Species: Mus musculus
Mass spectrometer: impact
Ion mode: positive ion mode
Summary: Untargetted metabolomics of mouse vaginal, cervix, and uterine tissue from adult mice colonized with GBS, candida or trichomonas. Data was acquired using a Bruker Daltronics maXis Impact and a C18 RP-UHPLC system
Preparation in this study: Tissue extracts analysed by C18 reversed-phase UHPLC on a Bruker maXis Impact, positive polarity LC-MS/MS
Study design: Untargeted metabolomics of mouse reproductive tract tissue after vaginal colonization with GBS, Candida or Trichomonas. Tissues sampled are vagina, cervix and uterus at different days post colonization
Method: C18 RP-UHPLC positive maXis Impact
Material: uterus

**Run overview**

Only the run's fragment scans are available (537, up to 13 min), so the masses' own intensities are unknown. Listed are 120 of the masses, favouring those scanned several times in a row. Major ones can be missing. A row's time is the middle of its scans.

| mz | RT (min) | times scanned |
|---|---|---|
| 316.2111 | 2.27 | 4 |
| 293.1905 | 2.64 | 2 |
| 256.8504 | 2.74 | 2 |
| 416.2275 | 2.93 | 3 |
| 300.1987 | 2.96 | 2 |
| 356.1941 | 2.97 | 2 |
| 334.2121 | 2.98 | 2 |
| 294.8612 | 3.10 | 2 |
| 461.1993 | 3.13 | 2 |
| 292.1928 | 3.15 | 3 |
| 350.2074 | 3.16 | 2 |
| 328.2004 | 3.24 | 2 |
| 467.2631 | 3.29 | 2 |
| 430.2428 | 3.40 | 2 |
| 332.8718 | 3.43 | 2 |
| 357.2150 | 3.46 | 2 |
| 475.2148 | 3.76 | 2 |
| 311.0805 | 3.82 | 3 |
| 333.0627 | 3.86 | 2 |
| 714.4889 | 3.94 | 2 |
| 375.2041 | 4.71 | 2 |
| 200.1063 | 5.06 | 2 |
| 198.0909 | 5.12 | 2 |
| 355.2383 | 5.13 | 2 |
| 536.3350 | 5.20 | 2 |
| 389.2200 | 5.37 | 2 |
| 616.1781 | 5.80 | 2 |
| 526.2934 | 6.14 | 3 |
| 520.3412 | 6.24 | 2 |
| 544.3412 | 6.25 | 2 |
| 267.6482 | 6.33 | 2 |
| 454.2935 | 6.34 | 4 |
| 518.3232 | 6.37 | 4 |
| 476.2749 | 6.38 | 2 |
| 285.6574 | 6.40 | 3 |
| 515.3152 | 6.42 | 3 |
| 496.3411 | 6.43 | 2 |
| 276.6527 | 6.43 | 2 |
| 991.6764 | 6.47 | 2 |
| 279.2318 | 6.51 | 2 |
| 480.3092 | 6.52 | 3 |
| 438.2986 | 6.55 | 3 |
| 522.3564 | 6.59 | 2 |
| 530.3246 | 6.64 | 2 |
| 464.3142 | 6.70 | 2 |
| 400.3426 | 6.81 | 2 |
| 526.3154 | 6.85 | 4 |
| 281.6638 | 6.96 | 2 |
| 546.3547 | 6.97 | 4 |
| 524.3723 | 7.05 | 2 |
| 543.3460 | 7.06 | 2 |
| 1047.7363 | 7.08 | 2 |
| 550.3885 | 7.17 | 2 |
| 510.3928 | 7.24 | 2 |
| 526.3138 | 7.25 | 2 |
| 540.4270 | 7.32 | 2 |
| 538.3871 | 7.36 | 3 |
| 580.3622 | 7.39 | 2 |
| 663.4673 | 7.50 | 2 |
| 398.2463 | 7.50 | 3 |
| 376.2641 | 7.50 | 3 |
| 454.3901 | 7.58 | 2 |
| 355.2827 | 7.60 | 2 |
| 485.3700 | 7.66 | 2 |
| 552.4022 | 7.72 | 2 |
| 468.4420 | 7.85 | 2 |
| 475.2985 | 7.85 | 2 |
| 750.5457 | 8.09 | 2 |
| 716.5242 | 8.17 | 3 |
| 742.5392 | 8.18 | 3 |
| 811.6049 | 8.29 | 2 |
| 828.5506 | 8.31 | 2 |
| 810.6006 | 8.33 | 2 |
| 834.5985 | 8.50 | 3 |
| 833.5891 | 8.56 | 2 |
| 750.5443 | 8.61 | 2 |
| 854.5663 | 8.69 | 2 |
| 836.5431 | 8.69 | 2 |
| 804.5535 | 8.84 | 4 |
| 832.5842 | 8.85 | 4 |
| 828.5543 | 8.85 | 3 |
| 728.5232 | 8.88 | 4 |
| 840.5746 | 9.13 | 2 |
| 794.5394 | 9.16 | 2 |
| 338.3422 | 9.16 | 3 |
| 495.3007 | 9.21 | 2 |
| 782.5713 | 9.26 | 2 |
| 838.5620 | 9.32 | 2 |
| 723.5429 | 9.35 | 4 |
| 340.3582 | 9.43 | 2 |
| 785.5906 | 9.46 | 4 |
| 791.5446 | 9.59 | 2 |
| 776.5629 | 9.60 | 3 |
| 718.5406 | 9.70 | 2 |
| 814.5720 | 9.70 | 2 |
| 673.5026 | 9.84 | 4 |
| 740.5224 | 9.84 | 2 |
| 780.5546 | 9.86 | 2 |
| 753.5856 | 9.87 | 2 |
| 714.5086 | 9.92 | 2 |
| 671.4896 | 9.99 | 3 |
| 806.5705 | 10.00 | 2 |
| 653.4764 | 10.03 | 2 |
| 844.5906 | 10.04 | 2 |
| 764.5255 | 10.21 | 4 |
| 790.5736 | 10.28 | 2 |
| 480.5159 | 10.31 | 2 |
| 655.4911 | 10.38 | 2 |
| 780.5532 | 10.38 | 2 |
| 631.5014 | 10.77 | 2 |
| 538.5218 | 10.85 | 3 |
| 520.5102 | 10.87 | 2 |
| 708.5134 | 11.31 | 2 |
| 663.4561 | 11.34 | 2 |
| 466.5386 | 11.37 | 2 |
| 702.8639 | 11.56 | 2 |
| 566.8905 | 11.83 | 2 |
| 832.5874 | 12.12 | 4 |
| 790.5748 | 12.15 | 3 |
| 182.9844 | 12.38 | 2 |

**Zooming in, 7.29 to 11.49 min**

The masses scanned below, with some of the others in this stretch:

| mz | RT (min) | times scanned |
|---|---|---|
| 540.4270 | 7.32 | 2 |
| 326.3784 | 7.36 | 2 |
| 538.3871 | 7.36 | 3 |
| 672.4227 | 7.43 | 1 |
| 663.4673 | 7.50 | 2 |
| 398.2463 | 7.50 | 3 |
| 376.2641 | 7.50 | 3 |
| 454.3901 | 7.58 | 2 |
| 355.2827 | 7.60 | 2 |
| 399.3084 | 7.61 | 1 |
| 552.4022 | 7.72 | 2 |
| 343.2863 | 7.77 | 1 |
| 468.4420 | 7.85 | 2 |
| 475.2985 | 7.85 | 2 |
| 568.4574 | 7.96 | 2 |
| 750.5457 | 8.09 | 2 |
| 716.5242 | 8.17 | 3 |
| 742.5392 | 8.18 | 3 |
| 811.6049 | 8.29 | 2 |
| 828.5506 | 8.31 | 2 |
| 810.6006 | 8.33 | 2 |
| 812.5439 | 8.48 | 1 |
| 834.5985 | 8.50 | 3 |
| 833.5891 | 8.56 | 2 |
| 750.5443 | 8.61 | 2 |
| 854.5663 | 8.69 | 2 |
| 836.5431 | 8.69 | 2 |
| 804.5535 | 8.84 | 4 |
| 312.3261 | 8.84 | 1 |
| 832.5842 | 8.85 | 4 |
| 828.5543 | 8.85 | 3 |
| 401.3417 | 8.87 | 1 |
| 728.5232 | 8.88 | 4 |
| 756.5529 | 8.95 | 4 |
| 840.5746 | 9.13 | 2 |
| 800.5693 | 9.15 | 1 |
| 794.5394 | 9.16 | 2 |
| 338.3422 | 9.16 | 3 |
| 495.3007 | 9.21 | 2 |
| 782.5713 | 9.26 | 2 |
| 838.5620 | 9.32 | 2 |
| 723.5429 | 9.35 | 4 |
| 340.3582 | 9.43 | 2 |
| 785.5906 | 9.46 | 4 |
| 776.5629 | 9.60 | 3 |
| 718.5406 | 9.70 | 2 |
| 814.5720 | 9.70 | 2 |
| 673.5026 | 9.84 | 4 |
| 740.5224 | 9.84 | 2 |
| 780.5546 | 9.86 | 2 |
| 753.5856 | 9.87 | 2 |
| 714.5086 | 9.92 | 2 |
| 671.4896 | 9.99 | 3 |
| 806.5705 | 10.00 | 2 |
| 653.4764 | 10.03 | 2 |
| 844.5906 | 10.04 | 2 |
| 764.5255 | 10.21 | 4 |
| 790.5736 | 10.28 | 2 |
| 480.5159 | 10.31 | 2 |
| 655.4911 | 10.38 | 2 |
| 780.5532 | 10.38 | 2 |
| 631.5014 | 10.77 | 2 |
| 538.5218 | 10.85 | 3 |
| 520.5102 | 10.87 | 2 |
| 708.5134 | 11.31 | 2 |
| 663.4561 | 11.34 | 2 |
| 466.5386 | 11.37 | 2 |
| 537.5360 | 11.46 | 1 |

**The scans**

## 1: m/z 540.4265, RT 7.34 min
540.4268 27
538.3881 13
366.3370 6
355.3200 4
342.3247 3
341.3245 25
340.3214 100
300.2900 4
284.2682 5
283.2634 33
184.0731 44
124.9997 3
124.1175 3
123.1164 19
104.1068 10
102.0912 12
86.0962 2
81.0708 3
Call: Small ions: 123.1164 C9H15+, 104.1068 C5H14NO+, 102.0912 C5H12NO+. Formula: undetermined. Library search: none.

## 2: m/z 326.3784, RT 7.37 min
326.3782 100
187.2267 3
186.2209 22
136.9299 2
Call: [M]+ of C22H48N; probably Didecyl-dimethylammonium, CCCCCCCCCC[N+](C)(C)CCCCCCCCCC or a near isomer. Likely class: Organonitrogen compounds.
Peak assignments:
  186.2209: C12H28N+
  326.3782: C22H48N+ precursor

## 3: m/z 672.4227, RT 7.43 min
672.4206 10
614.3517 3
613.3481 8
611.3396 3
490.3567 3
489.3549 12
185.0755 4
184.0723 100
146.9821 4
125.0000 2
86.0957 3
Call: Ion formula probably C33H64NNaO9P+.
Peak assignments:
  613.3481: C30H55NaO9P+
  672.4206: C33H64NNaO9P+ precursor

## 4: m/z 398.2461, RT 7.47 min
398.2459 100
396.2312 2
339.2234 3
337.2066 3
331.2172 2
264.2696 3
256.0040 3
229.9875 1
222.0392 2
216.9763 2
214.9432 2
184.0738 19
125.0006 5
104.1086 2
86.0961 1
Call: Small ions: 86.0961 C5H12N+. Tentative formulas, best first: C21H37NO4P+ 0.21. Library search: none.

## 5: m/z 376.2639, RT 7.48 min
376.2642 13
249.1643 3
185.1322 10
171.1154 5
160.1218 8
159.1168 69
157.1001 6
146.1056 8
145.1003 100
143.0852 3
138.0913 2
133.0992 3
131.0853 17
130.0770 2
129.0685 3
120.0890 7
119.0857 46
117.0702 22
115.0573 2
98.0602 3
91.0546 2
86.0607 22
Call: Ion C26H34NO+, likely [M+H]+ of C26H33NO; structure open.
Peak assignments:
  86.0607: C4H8NO+
  117.0702: C9H9+
  119.0857: C9H11+
  131.0853: C10H11+
  145.1003: C11H13+
  157.1001: C12H13+
  159.1168: C12H15+
  185.1322: C14H17+
  376.2642: C26H34NO+ precursor

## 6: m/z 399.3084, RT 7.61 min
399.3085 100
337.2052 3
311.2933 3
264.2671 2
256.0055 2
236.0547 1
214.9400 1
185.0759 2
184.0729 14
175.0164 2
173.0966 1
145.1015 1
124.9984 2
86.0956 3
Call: Small ions: 145.1015 C11H13+, 86.0956 C5H12N+. Formula: undetermined. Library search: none.

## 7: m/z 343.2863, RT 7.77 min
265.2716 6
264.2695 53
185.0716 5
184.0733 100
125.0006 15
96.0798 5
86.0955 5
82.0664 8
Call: Tentative formulas, best first: C21H35N4+ 0.56. Assuming C21H35N4+: assigned ions: 96.0798 C6H10N+, 86.0955 C5H12N+. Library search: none.

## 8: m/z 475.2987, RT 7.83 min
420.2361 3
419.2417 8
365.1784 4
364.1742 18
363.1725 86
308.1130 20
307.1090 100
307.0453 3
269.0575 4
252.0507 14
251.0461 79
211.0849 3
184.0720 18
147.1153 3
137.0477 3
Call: Ion C28H44O4P+, likely [M+H]+ of C28H43O4P; structure open. Likely class: Organic phosphoric acids and derivatives.
Peak assignments:
  251.0461: C12H12O4P+
  307.1090: C16H20O4P+
  363.1725: C20H28O4P+

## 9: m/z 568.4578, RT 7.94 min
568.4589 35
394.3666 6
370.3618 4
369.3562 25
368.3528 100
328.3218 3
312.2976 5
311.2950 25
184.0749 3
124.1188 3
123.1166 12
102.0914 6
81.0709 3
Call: Ion C33H62NO6+, likely [M+H]+ of C33H61NO6; structure open.
Peak assignments:
  102.0914: C5H12NO+
  123.1166: C9H15+
  311.2950: C20H39O2+
  368.3528: C23H46NO2+
  394.3666: C25H48NO2+
  568.4589: C33H62NO6+ precursor
Structure candidates for C33H61NO6 [M+H]+, most likely first:
  CCCCCCCCCCCCCCCCCC(=O)OCCN1C(C)(C)CC(OC(=O)CCC(=O)O)CC1(C)C (in silico), p=0.21
  not listed, p=0.79

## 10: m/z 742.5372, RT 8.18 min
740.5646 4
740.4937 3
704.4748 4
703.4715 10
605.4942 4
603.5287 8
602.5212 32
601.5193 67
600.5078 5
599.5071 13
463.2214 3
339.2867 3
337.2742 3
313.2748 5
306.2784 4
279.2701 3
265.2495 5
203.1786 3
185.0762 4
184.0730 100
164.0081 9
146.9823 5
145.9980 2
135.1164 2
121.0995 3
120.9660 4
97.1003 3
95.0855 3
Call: Ion formula C41H77NO8P+; adduct and structure open. Likely class: Glycerophospholipids. A better scan would help confirm this.
Peak assignments:
  313.2748: C19H37O3+
  601.5193: C39H69O4+

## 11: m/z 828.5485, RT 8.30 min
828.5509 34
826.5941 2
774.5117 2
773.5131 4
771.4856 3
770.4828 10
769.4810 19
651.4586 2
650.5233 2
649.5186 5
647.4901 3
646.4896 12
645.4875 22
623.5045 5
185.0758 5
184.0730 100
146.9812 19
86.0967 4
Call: Ion formula probably C46H80NNaO8P+. Likely class: Glycerophospholipids.
Peak assignments:
  86.0967: C5H12N+
  146.9812: C2H5NaO4P+
  773.5131: C45H74O8P+
  828.5509: C46H80NNaO8P+ precursor

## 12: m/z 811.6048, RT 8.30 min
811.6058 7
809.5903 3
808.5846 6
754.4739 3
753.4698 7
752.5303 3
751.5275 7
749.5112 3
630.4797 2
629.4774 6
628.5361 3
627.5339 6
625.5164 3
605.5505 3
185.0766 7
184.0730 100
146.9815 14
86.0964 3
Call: Likely the lipid PC 38:4 (C46H84NO8P, [M+H]+). What was isolated is the M+1 isotope of that ion.

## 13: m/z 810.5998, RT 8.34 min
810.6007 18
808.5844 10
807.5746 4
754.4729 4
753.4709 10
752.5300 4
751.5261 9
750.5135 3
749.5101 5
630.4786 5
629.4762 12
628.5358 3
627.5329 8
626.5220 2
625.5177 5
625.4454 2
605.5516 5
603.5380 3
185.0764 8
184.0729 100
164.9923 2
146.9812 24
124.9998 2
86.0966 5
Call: Likely the lipid PC 38:4 (C46H84NO8P, [M+H]+).
Peak assignments:
  86.0966: C5H12N+
  627.5329: C41H71O4+
  751.5261: C43H76O8P+
  810.6007: C46H85NO8P+ precursor

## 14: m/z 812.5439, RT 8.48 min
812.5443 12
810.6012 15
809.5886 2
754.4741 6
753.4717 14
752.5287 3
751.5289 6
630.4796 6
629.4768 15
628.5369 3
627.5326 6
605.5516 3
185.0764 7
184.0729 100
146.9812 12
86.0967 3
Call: Ion formula C44H79NO10P+; adduct and structure open. Likely class: Glycerophospholipids. A better scan would help confirm this.
Peak assignments:
  627.5326: C41H71O4+
  751.5289: C43H76O8P+
  753.4717: C41H70O10P+
  812.5443: C44H79NO10P+ precursor

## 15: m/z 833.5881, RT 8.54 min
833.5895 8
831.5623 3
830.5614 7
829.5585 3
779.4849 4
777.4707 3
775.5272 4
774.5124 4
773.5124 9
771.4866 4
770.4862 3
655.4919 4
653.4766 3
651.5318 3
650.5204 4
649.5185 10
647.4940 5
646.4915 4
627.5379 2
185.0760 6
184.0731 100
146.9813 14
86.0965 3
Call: Tentatively the lipid PC 40:7 (C48H82NO8P, [M+H]+). What was isolated is the M+1 isotope of that ion.

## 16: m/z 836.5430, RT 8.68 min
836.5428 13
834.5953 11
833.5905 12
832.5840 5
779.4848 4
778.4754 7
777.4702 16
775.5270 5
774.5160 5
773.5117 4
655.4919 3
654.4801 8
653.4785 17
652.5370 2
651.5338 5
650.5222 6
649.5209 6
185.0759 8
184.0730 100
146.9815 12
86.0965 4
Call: Likely the lipid PS 40:6 (C46H78NO10P, [M+H]+). A better scan would help confirm this.
Peak assignments:
  86.0965: C5H12N+
  653.4785: C41H65O6+
  773.5117: C45H74O8P+
  775.5270: C45H76O8P+
  777.4702: C43H70O10P+
  779.4848: C43H72O10P+
  836.5428: C46H79NO10P+ precursor

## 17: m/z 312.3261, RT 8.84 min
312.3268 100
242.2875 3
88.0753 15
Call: Ion C20H42NO+, likely [M+H]+ of C20H41NO; structure open.
Peak assignments:
  88.0753: C4H10NO+
  312.3268: C20H42NO+ precursor
Structure candidates for C20H41NO [M+H]+, most likely first:
  N-hexadecylbutanamide, CCCCCCCCCCCCCCCCNC(=O)CCC, p=0.14
  N-hexadecyl-2-methylpropanamide, CCCCCCCCCCCCCCCCNC(=O)C(C)C, p=0.05
  not listed, p=0.81

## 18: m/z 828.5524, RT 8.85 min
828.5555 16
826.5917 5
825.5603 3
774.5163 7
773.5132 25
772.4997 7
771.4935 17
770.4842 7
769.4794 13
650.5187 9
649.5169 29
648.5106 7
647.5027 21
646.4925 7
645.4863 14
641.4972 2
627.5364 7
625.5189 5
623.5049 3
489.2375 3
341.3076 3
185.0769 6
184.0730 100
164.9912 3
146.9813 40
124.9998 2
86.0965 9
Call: Ion formula probably C46H80NNaO8P+. Likely class: Glycerophospholipids.
Peak assignments:
  86.0965: C5H12N+
  146.9813: C2H5NaO4P+
  769.4794: C43H71NaO8P+
  771.4935: C43H73NaO8P+
  773.5132: C45H74O8P+
  828.5555: C46H80NNaO8P+ precursor

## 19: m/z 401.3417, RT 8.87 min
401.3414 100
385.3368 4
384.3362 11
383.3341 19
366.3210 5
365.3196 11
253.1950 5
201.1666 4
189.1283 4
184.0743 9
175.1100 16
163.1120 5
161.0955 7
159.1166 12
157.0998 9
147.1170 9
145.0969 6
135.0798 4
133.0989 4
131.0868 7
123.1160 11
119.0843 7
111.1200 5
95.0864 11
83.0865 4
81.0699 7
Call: Losses from the precursor: 2 H2O to 365.3196. Small ions: 163.1120 C11H15O+, 159.1166 C12H15+, 147.1170 C11H15+, 145.0969 C6H13N2O2+, 123.1160 C9H15+, 81.0699 C6H9+. Formula: undetermined. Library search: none.

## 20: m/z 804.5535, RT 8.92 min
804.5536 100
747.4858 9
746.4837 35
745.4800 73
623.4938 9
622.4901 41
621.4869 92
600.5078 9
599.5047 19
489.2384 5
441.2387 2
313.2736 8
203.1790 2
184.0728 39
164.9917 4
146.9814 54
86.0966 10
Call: Tentatively the lipid PC 36:4 (C44H80NO8P, [M+Na]+).
Peak assignments:
  86.0966: C5H12N+
  146.9814: C2H5NaO4P+
  313.2736: C19H37O3+
  489.2384: C25H39NaO6P+
  745.4800: C41H71NaO8P+
  804.5536: C44H80NNaO8P+ precursor

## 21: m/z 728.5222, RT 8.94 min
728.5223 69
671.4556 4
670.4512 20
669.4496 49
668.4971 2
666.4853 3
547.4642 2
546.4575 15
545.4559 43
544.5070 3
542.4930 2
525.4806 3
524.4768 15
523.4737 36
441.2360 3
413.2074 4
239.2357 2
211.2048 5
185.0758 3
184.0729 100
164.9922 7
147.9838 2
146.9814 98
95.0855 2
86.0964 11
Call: Ion formula probably C38H76NNaO8P+. Likely class: Glycerophospholipids.
Peak assignments:
  86.0964: C5H12N+
  146.9814: C2H5NaO4P+
  164.9922: C2H7NaO5P+
  211.2048: C14H27O+
  413.2074: C19H35NaO6P+
  728.5223: C38H76NNaO8P+ precursor

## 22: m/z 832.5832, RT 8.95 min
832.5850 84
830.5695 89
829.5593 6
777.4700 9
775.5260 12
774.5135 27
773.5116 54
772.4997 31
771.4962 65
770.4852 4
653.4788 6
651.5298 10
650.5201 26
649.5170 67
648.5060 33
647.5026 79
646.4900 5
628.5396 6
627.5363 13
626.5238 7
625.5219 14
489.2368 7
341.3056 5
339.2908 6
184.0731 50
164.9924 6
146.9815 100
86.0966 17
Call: Ion formula probably C48H83NO8P+. A better scan would help confirm this.
Peak assignments:
  86.0966: C5H12N+
  341.3056: C21H41O3+
  489.2368: C27H38O6P+
  651.5298: C36H76O7P+
  773.5116: C45H74O8P+
  775.5260: C45H76O8P+
  832.5850: C48H83NO8P+ precursor

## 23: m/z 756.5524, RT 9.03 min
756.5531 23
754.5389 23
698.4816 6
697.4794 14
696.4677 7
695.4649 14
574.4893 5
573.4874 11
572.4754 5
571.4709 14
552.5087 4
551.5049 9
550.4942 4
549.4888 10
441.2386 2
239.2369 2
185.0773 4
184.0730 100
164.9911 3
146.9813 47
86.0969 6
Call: Ion C42H79NO8P+, likely [M+H]+ of C42H78NO8P; structure open.
Peak assignments:
  86.0969: C5H12N+
  549.4888: C35H65O4+
  571.4709: C37H63O4+
  573.4874: C37H65O4+
  697.4794: C39H70O8P+
  756.5531: C42H79NO8P+ precursor

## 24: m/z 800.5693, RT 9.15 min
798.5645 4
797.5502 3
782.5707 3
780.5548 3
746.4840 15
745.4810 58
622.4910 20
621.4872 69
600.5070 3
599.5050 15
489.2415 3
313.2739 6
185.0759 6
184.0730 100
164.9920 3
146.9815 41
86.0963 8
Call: Tentatively the lipid PC 36:4;O (C44H80NO9P, [M+H]+). What was isolated is the M+2 isotope of that ion.

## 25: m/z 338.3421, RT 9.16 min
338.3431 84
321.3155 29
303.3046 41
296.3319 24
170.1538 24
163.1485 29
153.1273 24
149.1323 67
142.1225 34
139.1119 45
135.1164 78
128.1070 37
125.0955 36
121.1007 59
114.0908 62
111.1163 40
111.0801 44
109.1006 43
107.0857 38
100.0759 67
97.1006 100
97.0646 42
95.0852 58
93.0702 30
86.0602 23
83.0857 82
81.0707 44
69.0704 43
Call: Ion C22H44NO+, likely [M+H]+ of C22H43NO; structure open. Likely class: Fatty Acyls.
Peak assignments:
  69.0704: C5H9+
  83.0857: C6H11+
  86.0602: C4H8NO+
  93.0702: C7H9+
  95.0852: C7H11+
  97.0646: C6H9O+
  97.1006: C7H13+
  100.0759: C5H10NO+
  107.0857: C8H11+
  109.1006: C8H13+
  111.0801: C7H11O+
  111.1163: C8H15+
  114.0908: C6H12NO+
  121.1007: C9H13+
  125.0955: C8H13O+
  128.1070: C7H14NO+
  135.1164: C10H15+
  139.1119: C9H15O+
  142.1225: C8H16NO+
  149.1323: C11H17+
  153.1273: C10H17O+
  163.1485: C12H19+
  170.1538: C10H20NO+
  296.3319: C20H42N+
  303.3046: C22H39+
  321.3155: C22H41O+
  338.3431: C22H44NO+ precursor

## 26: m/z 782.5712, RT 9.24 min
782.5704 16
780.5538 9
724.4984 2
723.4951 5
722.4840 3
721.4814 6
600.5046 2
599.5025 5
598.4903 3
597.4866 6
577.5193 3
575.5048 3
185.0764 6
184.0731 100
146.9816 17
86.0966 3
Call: Ion formula probably C44H81NO8P+. Likely class: Glycerophospholipids.
Peak assignments:
  599.5025: C39H67O4+
  723.4951: C41H72O8P+
  782.5704: C44H81NO8P+ precursor

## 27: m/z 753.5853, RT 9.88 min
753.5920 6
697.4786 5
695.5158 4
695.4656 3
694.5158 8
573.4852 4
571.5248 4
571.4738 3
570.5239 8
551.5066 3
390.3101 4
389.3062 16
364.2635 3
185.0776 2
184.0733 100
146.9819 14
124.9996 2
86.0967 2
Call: Ion formula probably C41H83N2NaO6P+.
Peak assignments:
  146.9819: C2H5NaO4P+
  694.5158: C38H74NNaO6P+
  753.5920: C41H83N2NaO6P+ precursor

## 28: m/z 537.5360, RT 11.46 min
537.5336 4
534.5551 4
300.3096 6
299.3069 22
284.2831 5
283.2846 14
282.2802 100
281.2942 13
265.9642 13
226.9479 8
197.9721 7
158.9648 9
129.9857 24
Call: Ion formula probably C34H69N2O2+. This spectrum alone may not be enough to confirm it.
Peak assignments:
  281.2942: C18H37N2+
  282.2802: C18H36NO+
  537.5336: C34H69N2O2+ precursor
Structure candidates for C34H68N2O2 [M+H]+, most likely first:
  N-[2-(hexadecanoylamino)ethyl]hexadecanamide, CCCCCCCCCCCCCCCC(=O)NCCNC(=O)CCCCCCCCCCCCCCC, p=0.48
  not listed, p=0.52

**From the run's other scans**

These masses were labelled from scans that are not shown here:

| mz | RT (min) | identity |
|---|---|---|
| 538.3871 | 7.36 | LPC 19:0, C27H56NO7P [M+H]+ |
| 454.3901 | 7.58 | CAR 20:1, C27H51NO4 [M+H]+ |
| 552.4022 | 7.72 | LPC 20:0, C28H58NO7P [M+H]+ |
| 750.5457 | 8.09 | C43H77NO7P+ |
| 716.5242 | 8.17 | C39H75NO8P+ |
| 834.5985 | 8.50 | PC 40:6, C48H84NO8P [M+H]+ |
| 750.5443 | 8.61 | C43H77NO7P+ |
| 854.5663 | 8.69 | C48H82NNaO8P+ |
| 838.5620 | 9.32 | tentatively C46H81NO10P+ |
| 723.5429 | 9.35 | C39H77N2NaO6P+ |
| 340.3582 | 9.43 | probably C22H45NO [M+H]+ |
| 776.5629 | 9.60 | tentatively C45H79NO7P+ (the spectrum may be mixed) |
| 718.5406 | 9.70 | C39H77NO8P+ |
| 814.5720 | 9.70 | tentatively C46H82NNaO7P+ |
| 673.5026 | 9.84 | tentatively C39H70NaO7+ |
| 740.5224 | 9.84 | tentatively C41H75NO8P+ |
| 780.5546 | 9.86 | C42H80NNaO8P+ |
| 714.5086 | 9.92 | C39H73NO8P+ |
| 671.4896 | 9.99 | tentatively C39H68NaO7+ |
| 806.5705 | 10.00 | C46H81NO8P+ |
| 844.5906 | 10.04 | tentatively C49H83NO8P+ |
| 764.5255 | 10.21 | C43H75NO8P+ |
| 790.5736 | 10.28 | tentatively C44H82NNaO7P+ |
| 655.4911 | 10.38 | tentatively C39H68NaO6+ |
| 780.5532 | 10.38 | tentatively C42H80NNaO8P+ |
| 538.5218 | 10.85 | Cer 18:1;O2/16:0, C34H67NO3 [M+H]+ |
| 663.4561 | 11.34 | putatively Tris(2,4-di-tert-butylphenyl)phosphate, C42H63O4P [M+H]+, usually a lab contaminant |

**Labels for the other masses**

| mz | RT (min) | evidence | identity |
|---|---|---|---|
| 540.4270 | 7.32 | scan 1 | unknown |
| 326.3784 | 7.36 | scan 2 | likely Didecyl-dimethylammonium or an isomer, C22H48N [M]+, usually a lab contaminant |
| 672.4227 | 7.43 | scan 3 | tentatively C33H64NNaO9P+ |
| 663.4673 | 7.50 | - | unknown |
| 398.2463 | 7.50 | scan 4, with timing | probably [M+Na]+ of the molecule that gives 376.2641 (C26H33NO) |
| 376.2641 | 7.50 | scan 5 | probably C26H33NO [M+H]+ |
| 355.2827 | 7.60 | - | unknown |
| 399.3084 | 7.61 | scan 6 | unknown |
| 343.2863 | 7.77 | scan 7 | unknown |
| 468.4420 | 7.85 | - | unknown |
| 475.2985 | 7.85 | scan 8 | probably C28H43O4P [M+H]+ |
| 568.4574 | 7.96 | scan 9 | probably C33H61NO6 [M+H]+ |
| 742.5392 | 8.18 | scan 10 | probably C41H77NO8P+ |
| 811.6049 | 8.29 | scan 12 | perhaps an isotope peak of C46H85NO8P+ |
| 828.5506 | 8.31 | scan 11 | tentatively C46H80NNaO8P+ |
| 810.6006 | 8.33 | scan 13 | likely PC 38:4, C46H84NO8P [M+H]+ |
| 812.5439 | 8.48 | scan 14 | probably C44H79NO10P+ |
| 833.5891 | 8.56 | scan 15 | perhaps an isotope peak of C48H83NO8P+ |
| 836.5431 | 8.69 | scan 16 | likely PS 40:6, C46H78NO10P [M+H]+ |
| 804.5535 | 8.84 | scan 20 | tentatively PC 36:4, C44H80NO8P [M+Na]+ |
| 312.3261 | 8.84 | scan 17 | probably C20H41NO [M+H]+ |
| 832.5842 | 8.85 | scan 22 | tentatively C48H83NO8P+ |
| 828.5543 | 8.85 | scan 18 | tentatively C46H80NNaO8P+ |
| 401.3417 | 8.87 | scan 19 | unknown |
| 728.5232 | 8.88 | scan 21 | tentatively C38H76NNaO8P+ |
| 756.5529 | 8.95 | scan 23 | probably C42H78NO8P [M+H]+ |
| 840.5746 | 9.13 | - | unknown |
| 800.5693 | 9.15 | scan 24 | perhaps an isotope peak of C44H81NO9P+ |
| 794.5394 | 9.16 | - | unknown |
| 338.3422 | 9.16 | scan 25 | probably C22H43NO [M+H]+ |
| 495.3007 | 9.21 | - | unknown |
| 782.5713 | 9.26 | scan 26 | tentatively C44H81NO8P+ |
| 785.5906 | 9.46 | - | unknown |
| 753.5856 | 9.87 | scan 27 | tentatively C41H83N2NaO6P+ |
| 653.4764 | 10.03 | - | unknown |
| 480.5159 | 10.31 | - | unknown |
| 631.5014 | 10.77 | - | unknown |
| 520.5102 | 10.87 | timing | probably [M+H-H2O]+ of the molecule that gives 538.5218 (Cer 18:1;O2/16:0) |
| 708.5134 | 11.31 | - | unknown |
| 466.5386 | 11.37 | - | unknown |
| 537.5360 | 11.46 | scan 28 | tentatively C34H69N2O2+ |

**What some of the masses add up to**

- At 7.50 min, 2 masses probably come from one molecule, C26H33NO: 376.2641 [M+H]+ and 398.2463 [M+Na]+.
- At 10.85 min, 2 masses probably come from one molecule, Cer 18:1;O2/16:0 (C34H67NO3): 538.5218 [M+H]+ and 520.5102 [M+H-H2O]+.